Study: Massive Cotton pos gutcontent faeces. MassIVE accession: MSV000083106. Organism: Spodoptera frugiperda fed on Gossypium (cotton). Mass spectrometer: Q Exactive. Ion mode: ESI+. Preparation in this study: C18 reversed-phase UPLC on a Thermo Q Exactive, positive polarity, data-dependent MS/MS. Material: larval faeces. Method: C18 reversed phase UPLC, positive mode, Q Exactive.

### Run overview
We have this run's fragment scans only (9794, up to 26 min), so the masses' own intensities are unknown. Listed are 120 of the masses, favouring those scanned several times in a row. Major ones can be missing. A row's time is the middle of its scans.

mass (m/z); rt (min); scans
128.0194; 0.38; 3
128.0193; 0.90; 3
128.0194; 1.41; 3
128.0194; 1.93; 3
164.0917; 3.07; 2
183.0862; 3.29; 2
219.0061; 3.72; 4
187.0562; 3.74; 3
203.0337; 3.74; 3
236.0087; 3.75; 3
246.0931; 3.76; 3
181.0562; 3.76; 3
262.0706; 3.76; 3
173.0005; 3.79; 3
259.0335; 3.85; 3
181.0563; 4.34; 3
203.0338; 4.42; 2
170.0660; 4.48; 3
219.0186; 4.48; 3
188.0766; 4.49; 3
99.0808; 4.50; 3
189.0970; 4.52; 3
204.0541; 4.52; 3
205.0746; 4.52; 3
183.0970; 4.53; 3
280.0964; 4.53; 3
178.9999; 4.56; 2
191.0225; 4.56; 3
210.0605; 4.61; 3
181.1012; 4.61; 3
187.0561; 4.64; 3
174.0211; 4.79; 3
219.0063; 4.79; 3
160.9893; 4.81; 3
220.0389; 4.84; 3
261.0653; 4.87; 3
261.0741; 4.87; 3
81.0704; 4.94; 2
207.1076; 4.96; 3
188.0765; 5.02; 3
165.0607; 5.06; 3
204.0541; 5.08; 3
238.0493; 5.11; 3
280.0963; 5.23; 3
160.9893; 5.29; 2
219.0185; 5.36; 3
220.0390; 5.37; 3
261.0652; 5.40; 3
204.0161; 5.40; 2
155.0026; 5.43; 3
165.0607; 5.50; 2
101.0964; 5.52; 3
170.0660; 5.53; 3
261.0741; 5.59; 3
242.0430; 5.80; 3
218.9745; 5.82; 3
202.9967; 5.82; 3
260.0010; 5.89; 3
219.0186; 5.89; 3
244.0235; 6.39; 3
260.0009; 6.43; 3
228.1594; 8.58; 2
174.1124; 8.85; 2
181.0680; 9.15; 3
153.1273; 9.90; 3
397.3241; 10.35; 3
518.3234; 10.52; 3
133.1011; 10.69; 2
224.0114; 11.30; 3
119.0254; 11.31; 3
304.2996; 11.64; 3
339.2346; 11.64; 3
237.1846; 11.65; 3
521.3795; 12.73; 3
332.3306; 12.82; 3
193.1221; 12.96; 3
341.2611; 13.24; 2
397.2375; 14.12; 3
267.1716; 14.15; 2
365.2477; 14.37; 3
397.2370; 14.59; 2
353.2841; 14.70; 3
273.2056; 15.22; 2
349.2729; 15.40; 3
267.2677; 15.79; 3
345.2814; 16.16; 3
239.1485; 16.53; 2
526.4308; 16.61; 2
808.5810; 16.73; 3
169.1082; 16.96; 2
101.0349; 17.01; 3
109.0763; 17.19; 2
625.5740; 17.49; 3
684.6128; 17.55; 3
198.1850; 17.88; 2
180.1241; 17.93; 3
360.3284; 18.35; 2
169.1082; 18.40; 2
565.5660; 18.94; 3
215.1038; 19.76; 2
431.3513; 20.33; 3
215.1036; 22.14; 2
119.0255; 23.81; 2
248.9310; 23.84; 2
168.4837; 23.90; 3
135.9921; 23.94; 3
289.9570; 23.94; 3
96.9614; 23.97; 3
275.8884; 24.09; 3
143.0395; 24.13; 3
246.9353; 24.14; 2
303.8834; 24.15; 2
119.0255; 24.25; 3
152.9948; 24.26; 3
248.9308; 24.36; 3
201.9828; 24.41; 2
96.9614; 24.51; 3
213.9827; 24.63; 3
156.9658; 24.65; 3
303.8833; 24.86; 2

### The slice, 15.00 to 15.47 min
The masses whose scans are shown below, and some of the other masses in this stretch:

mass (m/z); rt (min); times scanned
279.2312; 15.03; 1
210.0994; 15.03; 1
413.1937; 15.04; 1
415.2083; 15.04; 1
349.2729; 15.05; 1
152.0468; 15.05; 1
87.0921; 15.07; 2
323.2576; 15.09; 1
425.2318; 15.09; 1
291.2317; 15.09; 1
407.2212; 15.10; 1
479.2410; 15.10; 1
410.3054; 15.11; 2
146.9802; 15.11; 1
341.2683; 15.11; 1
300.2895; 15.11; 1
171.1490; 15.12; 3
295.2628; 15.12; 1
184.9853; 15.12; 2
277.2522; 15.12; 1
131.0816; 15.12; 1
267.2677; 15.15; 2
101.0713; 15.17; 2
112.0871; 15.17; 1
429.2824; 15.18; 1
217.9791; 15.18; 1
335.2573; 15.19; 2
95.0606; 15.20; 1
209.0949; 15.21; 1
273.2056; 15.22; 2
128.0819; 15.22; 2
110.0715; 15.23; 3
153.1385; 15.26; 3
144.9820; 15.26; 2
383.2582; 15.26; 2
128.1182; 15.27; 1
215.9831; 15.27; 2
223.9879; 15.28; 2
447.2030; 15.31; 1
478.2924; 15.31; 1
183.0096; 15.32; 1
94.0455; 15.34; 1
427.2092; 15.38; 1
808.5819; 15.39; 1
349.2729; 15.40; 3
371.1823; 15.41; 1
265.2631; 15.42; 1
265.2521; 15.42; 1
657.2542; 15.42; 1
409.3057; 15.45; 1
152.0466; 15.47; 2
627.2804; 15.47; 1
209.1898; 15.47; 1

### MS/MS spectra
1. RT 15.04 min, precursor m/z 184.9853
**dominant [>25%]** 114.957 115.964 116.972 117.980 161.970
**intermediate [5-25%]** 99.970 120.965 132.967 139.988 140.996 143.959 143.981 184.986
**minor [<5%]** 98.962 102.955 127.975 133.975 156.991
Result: Reads as inorganic or metal-containing ion. (p = 0.80)

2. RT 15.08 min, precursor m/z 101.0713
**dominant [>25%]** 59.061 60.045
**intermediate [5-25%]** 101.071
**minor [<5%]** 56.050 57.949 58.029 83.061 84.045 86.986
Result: The ion is C4H9N2O+. (p = 0.95).
Peak formulas, by exact mass:
59.061 = C2H7N2+ (C2H2O lost)
60.045 = C2H6NO+ (C2H3N lost)
83.061 = C4H7N2+ (H2O lost)
101.071 = C4H9N2O+ (precursor)

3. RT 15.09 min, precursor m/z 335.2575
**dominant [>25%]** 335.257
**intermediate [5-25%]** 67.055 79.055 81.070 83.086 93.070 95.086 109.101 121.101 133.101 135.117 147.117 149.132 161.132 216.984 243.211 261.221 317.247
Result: The ion is C21H35O3+. (p = 1.00).
Peak formulas, by exact mass:
67.055 = C5H7+
79.055 = C6H7+
81.070 = C6H9+
83.086 = C6H11+
93.070 = C7H9+
95.086 = C7H11+
109.101 = C8H13+
121.101 = C9H13+
133.101 = C10H13+
135.117 = C10H15+
147.117 = C11H15+ (C10H20O3 lost)
149.132 = C11H17+ (C10H18O3 lost)
161.132 = C12H17+ (C9H18O3 lost)
243.211 = C18H27+ (C3H8O3 lost)
335.257 = C21H35O3+ (precursor)

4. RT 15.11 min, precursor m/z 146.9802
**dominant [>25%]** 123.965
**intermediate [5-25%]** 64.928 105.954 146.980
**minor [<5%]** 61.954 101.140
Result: Probably not a sample metabolite as such: magnesium adduct ion, MgC2H4N2O2Cl+. (p = 0.69)

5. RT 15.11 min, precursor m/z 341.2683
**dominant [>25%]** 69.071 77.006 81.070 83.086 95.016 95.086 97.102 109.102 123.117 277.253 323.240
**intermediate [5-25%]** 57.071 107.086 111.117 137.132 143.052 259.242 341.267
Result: Likely formula C20H36O4 ([M+H]+, ion C20H37O4+). (p = 0.72).
Peak formulas, by exact mass:
57.071 = C4H9+
69.071 = C5H9+
81.070 = C6H9+
83.086 = C6H11+
95.086 = C7H11+
97.102 = C7H13+
107.086 = C8H11+
109.102 = C8H13+
111.117 = C8H15+
123.117 = C9H15+
137.132 = C10H17+
277.253 = C19H33O+ (CH2O2 + H2O lost)
341.267 = C20H37O4+ (precursor)

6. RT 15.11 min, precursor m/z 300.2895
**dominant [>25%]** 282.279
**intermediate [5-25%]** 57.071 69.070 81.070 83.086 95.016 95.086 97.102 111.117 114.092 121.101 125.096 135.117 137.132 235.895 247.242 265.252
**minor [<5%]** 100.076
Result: The ion is C18H38NO2+. (p = 1.00).
Peak formulas, by exact mass:
57.071 = C4H9+
69.070 = C5H9+
81.070 = C6H9+
83.086 = C6H11+
95.086 = C7H11+
97.102 = C7H13+
111.117 = C8H15+ (C10H23NO2 lost)
121.101 = C9H13+
125.096 = C8H13O+
135.117 = C10H15+
137.132 = C10H17+
247.242 = C18H31+ (2 H2O + NH3 lost)
282.279 = C18H36NO+ (H2O lost)

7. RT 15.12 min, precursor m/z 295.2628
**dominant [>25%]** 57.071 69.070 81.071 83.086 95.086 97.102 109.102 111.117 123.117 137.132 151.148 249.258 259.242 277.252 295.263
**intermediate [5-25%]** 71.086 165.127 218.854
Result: The ion is C19H35O2+. (p = 0.99).
Peak formulas, by exact mass:
57.071 = C4H9+
69.070 = C5H9+
71.086 = C5H11+
81.071 = C6H9+
83.086 = C6H11+
95.086 = C7H11+
97.102 = C7H13+ (C12H22O2 lost)
109.102 = C8H13+ (C11H22O2 lost)
111.117 = C8H15+ (C11H20O2 lost)
123.117 = C9H15+ (C10H20O2 lost)
137.132 = C10H17+ (C9H18O2 lost)
151.148 = C11H19+ (C8H16O2 lost)
165.127 = C11H17O+ (C8H18O lost)
249.258 = C18H33+ (CH2O2 lost)
295.263 = C19H35O2+ (precursor)

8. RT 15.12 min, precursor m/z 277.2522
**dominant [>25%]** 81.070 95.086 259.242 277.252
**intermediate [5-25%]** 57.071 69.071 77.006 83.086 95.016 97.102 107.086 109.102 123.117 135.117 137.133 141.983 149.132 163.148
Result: The ion is C19H33O+. (p = 1.00).
Peak formulas, by exact mass:
57.071 = C4H9+
69.071 = C5H9+
81.070 = C6H9+ (C13H24O lost)
83.086 = C6H11+ (C13H22O lost)
95.086 = C7H11+ (C12H22O lost)
97.102 = C7H13+ (C12H20O lost)
107.086 = C8H11+ (C11H22O lost)
109.102 = C8H13+ (C11H20O lost)
123.117 = C9H15+ (C10H18O lost)
135.117 = C10H15+ (C9H18O lost)
137.133 = C10H17+ (C9H16O lost)
149.132 = C11H17+ (C8H16O lost)
163.148 = C12H19+ (C7H14O lost)
259.242 = C19H31+ (H2O lost)
277.252 = C19H33O+ (precursor)

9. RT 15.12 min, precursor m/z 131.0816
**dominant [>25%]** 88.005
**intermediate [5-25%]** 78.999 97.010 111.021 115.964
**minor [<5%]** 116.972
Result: Ion formula probably C5H11N2O2+. This ion alone may not settle the call. Much of the strong signal is not assigned to this ion.

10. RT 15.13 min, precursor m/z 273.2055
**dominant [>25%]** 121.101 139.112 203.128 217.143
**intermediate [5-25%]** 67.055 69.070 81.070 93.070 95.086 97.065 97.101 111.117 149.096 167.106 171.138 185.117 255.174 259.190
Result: Likely formula C15H28O4 ([M+H]+, ion C15H29O4+). (p = 0.97). Class: Fatty Acyls.
Structure candidates for C15H28O4 [M+H]+, most likely first:
10-O-butyl 1-O-methyl decanedioate, CCCCOC(=O)CCCCCCCCC(=O)OC: 0.48
none of these: 0.52
Peak formulas, by exact mass:
67.055 = C5H7+
69.070 = C5H9+
81.070 = C6H9+ (C9H20O4 lost)
93.070 = C7H9+
95.086 = C7H11+ (C8H18O4 lost)
97.065 = C6H9O+ (C9H20O3 lost)
97.101 = C7H13+ (C8H16O4 lost)
111.117 = C8H15+ (C7H14O4 lost)
121.101 = C9H13+
139.112 = C9H15O+ (C6H14O3 lost)
149.096 = C10H13O+
171.138 = C10H19O2+ (C5H10O2 lost)
185.117 = C10H17O3+ (C5H12O lost)
203.128 = C10H19O4+ (C5H10 lost)
217.143 = C11H21O4+ (C4H8 lost)
259.190 = C14H27O4+ (CH2 lost)

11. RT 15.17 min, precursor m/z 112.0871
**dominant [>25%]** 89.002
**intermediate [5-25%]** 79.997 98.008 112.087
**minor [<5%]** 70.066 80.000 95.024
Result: Likely formula C5H9N3 ([M+H]+, ion C5H10N3+). Much of the strong signal is not assigned to this ion.

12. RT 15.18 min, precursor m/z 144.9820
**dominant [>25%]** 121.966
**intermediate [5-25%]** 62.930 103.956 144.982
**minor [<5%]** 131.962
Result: Reads as inorganic or metal-containing ion. (p = 0.80)

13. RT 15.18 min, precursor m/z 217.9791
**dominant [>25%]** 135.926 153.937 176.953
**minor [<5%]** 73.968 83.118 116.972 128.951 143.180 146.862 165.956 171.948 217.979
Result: Reads as inorganic or metal-containing ion. (p = 0.80)

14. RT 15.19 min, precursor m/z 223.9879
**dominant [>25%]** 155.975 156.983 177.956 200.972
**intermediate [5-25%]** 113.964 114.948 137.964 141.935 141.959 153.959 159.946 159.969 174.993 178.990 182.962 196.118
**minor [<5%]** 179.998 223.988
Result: Reads as inorganic or metal-containing ion. (p = 0.80)

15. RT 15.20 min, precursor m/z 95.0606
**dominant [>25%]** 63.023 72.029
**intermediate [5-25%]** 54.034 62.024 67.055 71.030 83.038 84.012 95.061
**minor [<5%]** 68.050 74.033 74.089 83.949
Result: The ion is C5H7N2+. This scan alone may not settle the call. Much of the strong signal is not assigned to this ion.

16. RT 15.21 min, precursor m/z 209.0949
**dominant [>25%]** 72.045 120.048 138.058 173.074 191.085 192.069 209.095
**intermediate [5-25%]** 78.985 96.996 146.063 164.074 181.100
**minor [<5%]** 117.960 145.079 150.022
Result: Ion formula probably C7H17N2O3S+. The call may need more than this one scan. (p = 0.84).
Peak formulas, by exact mass:
72.045 = C3H6NO+ (C4H11NO2S lost)
78.985 = CH3O2S+ (C6H14N2O lost)
96.996 = CH5O3S+ (C6H12N2 lost)
120.048 = C4H10NOS+ (C3H7NO2 lost)
138.058 = C4H12NO2S+ (C3H5NO lost)
146.063 = C6H12NOS+ (CH5NO2 lost)
150.022 = C4H8NO3S+ (C3H9N lost)
164.074 = C6H14NO2S+ (CH3NO lost)
173.074 = C7H13N2OS+ (2 H2O lost)
181.100 = C6H17N2O2S+ (CO lost)
191.085 = C7H15N2O2S+ (H2O lost)
192.069 = C7H14NO3S+ (NH3 lost)
209.095 = C7H17N2O3S+ (precursor)

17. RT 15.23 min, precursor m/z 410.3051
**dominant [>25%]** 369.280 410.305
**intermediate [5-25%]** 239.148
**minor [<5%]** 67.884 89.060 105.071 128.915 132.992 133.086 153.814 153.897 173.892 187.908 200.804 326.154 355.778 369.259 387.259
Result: The ion is C27H40NO2+.

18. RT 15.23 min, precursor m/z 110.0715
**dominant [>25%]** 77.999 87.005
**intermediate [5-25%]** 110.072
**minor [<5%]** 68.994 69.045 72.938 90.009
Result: The ion is C5H8N3+. This scan alone may not settle the call. Much of the strong signal is not assigned to this ion.

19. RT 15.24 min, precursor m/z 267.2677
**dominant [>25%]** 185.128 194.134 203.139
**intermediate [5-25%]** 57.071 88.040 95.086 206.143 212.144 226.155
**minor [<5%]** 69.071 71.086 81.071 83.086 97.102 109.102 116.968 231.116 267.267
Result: By mass alone: 95.086 C7H11+, 57.071 C4H9+. No formula scored well. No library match.

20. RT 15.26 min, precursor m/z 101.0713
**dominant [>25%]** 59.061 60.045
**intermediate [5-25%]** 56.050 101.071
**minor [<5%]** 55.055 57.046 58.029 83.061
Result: The ion is C4H9N2O+. (p = 0.95).
Peak formulas, by exact mass:
56.050 = C3H6N+ (CH3NO lost)
59.061 = C2H7N2+ (C2H2O lost)
60.045 = C2H6NO+ (C2H3N lost)
83.061 = C4H7N2+ (H2O lost)
101.071 = C4H9N2O+ (precursor)

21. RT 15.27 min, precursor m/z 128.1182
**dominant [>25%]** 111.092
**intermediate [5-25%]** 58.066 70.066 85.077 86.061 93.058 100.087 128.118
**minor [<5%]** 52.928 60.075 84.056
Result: The ion is C6H14N3+. (p = 1.00).
Structure candidates for C6H13N3 [M+H]+, most likely first:
3-(3-aminopropylamino)propanenitrile, N#CCCNCCCN: 0.10
(2-methyl-1,4,5,6-tetrahydropyrimidin-6-yl)methanamine, CC1=NCCC(CN)N1: 0.06
none of these: 0.84
Peak formulas, by exact mass:
58.066 = C3H8N+ (C3H6N2 lost)
70.066 = C4H8N+ (C2H6N2 lost)
84.056 = C3H6N3+ (C3H8 lost)
85.077 = C4H9N2+ (C2H5N lost)
100.087 = C4H10N3+ (C2H4 lost)
111.092 = C6H11N2+ (NH3 lost)
128.118 = C6H14N3+ (precursor)

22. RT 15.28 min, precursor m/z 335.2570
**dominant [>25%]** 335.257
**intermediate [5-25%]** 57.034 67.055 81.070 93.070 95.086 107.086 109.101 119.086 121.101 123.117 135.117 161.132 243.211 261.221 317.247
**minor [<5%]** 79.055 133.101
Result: The ion is C21H35O3+. (p = 1.00).
Peak formulas, by exact mass:
57.034 = C3H5O+
67.055 = C5H7+
79.055 = C6H7+
81.070 = C6H9+
93.070 = C7H9+
95.086 = C7H11+
107.086 = C8H11+
109.101 = C8H13+
119.086 = C9H11+
121.101 = C9H13+
123.117 = C9H15+
133.101 = C10H13+
135.117 = C10H15+
161.132 = C12H17+ (C9H18O3 lost)
243.211 = C18H27+ (C3H8O3 lost)
317.247 = C21H33O2+ (H2O lost)
335.257 = C21H35O3+ (precursor)

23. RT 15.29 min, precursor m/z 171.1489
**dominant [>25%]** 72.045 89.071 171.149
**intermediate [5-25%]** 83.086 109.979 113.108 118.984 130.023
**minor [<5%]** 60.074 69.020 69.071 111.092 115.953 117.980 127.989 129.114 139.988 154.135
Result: Likely formula C9H18N2O ([M+H]+, ion C9H19N2O+). This scan alone may not settle the call. (p = 0.91).
Structure candidates for C9H18N2O [M+H]+, most likely first:
3-Cyclohexyl-1,1-dimethylurea, CN(C)C(=O)NC1CCCCC1: 0.15
none of these: 0.85
Peak formulas, by exact mass:
69.071 = C5H9+ (C4H10N2O lost)
72.045 = C3H6NO+ (C6H13N lost)
83.086 = C6H11+ (C3H8N2O lost)
89.071 = C3H9N2O+ (C6H10 lost)
111.092 = C6H11N2+ (C3H8O lost)
113.108 = C6H13N2+ (C3H6O lost)
171.149 = C9H19N2O+ (precursor)

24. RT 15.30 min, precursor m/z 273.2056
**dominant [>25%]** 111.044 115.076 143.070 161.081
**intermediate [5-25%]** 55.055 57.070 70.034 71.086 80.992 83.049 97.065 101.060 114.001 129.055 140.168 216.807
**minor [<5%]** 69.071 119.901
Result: Likely formula C15H28O4 ([M+H]+, ion C15H29O4+). (p = 0.96). Class: Fatty Acyls.
Peak formulas, by exact mass:
55.055 = C4H7+
57.070 = C4H9+
69.071 = C5H9+
71.086 = C5H11+
83.049 = C5H7O+ (C10H22O3 lost)
97.065 = C6H9O+ (C9H20O3 lost)
101.060 = C5H9O2+ (C10H20O2 lost)
111.044 = C6H7O2+
115.076 = C6H11O2+ (C9H18O2 lost)
129.055 = C6H9O3+ (C9H20O lost)
143.070 = C7H11O3+ (C8H18O lost)
161.081 = C7H13O4+ (C8H16 lost)

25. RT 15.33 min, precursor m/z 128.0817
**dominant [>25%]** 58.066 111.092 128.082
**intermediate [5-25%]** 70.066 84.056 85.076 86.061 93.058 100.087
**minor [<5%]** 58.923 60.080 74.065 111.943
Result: Ion formula probably C5H10N3O+.

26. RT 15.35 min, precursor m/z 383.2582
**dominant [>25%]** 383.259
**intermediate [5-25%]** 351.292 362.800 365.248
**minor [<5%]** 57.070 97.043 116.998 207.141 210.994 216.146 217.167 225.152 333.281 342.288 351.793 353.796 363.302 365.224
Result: Neutral losses: H2O to 365.248. By mass alone: 57.070 C4H9+. No formula scored well. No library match.

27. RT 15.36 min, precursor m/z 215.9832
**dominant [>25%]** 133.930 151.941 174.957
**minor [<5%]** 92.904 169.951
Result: Reads as inorganic or metal-containing ion. (p = 0.80)

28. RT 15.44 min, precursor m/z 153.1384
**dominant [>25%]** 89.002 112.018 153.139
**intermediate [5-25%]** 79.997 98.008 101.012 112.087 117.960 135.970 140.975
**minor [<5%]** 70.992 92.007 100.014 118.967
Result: The ion is C9H17N2+. This ion alone may not settle the call. Much of the strong signal is not assigned to this ion.

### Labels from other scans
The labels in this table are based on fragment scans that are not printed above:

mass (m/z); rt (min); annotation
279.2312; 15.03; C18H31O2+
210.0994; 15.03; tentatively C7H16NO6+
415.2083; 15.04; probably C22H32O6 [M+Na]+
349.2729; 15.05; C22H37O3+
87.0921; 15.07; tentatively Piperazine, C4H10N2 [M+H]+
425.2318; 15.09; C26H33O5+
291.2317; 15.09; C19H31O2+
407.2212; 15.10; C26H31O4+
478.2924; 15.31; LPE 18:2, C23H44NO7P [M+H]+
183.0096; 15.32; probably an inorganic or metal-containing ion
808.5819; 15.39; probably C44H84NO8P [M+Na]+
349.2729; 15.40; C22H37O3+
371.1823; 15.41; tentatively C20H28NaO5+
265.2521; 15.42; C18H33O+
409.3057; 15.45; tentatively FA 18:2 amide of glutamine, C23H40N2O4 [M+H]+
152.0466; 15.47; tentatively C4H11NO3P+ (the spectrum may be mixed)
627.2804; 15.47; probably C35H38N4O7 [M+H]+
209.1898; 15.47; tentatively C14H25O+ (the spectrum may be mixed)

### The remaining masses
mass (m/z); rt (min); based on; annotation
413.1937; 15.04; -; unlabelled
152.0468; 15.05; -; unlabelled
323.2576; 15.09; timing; probably [M+H-H2O]+ of the molecule that gives 341.2683 (C20H36O4)
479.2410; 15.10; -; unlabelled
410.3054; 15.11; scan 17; probably C27H40NO2+
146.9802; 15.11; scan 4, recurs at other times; probably a magnesium adduct ion (perhaps background, or a peak's tail)
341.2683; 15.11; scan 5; probably C20H36O4 [M+H]+
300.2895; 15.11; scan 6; C18H38NO2+
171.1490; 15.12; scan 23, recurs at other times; probably C9H18N2O [M+H]+ (perhaps background, or a peak's tail)
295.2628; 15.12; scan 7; C19H35O2+
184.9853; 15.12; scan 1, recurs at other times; probably an inorganic or metal-containing ion (perhaps background, or a peak's tail)
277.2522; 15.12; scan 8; C19H33O+
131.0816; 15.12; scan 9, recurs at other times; tentatively C5H11N2O2+ (the spectrum may be mixed) (perhaps background, or a peak's tail)
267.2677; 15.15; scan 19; unlabelled
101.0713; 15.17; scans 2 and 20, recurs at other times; C4H9N2O+ (perhaps background, or a peak's tail)
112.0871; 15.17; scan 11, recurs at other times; probably C5H9N3 [M+H]+ (the spectrum may be mixed) (perhaps background, or a peak's tail)
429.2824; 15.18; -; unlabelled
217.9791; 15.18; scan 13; probably an inorganic or metal-containing ion
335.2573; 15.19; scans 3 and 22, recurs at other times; C21H35O3+ (perhaps background, or a peak's tail)
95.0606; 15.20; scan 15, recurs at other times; probably C5H7N2+ (the spectrum may be mixed) (perhaps background, or a peak's tail)
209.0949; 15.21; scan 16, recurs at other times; tentatively C7H17N2O3S+ (perhaps background, or a peak's tail)
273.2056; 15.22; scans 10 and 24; probably C15H28O4 [M+H]+
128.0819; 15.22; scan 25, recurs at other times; tentatively C5H10N3O+ (perhaps background, or a peak's tail)
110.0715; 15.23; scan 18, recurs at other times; probably C5H8N3+ (the spectrum may be mixed) (perhaps background, or a peak's tail)
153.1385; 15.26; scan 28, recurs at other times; probably C9H17N2+ (the spectrum may be mixed) (perhaps background, or a peak's tail)
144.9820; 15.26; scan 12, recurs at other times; probably an inorganic or metal-containing ion (perhaps background, or a peak's tail)
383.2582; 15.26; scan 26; unlabelled
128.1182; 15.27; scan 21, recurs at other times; C6H14N3+ (perhaps background, or a peak's tail)
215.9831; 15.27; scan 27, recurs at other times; probably an inorganic or metal-containing ion (perhaps background, or a peak's tail)
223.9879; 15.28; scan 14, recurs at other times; probably an inorganic or metal-containing ion (perhaps background, or a peak's tail)
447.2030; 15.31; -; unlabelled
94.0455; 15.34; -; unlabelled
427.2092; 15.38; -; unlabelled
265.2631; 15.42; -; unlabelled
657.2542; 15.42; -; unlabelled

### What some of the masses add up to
- At 15.11 min, 2 masses probably come from one molecule, C20H36O4: 341.2683 [M+H]+ and 323.2576 [M+H-H2O]+.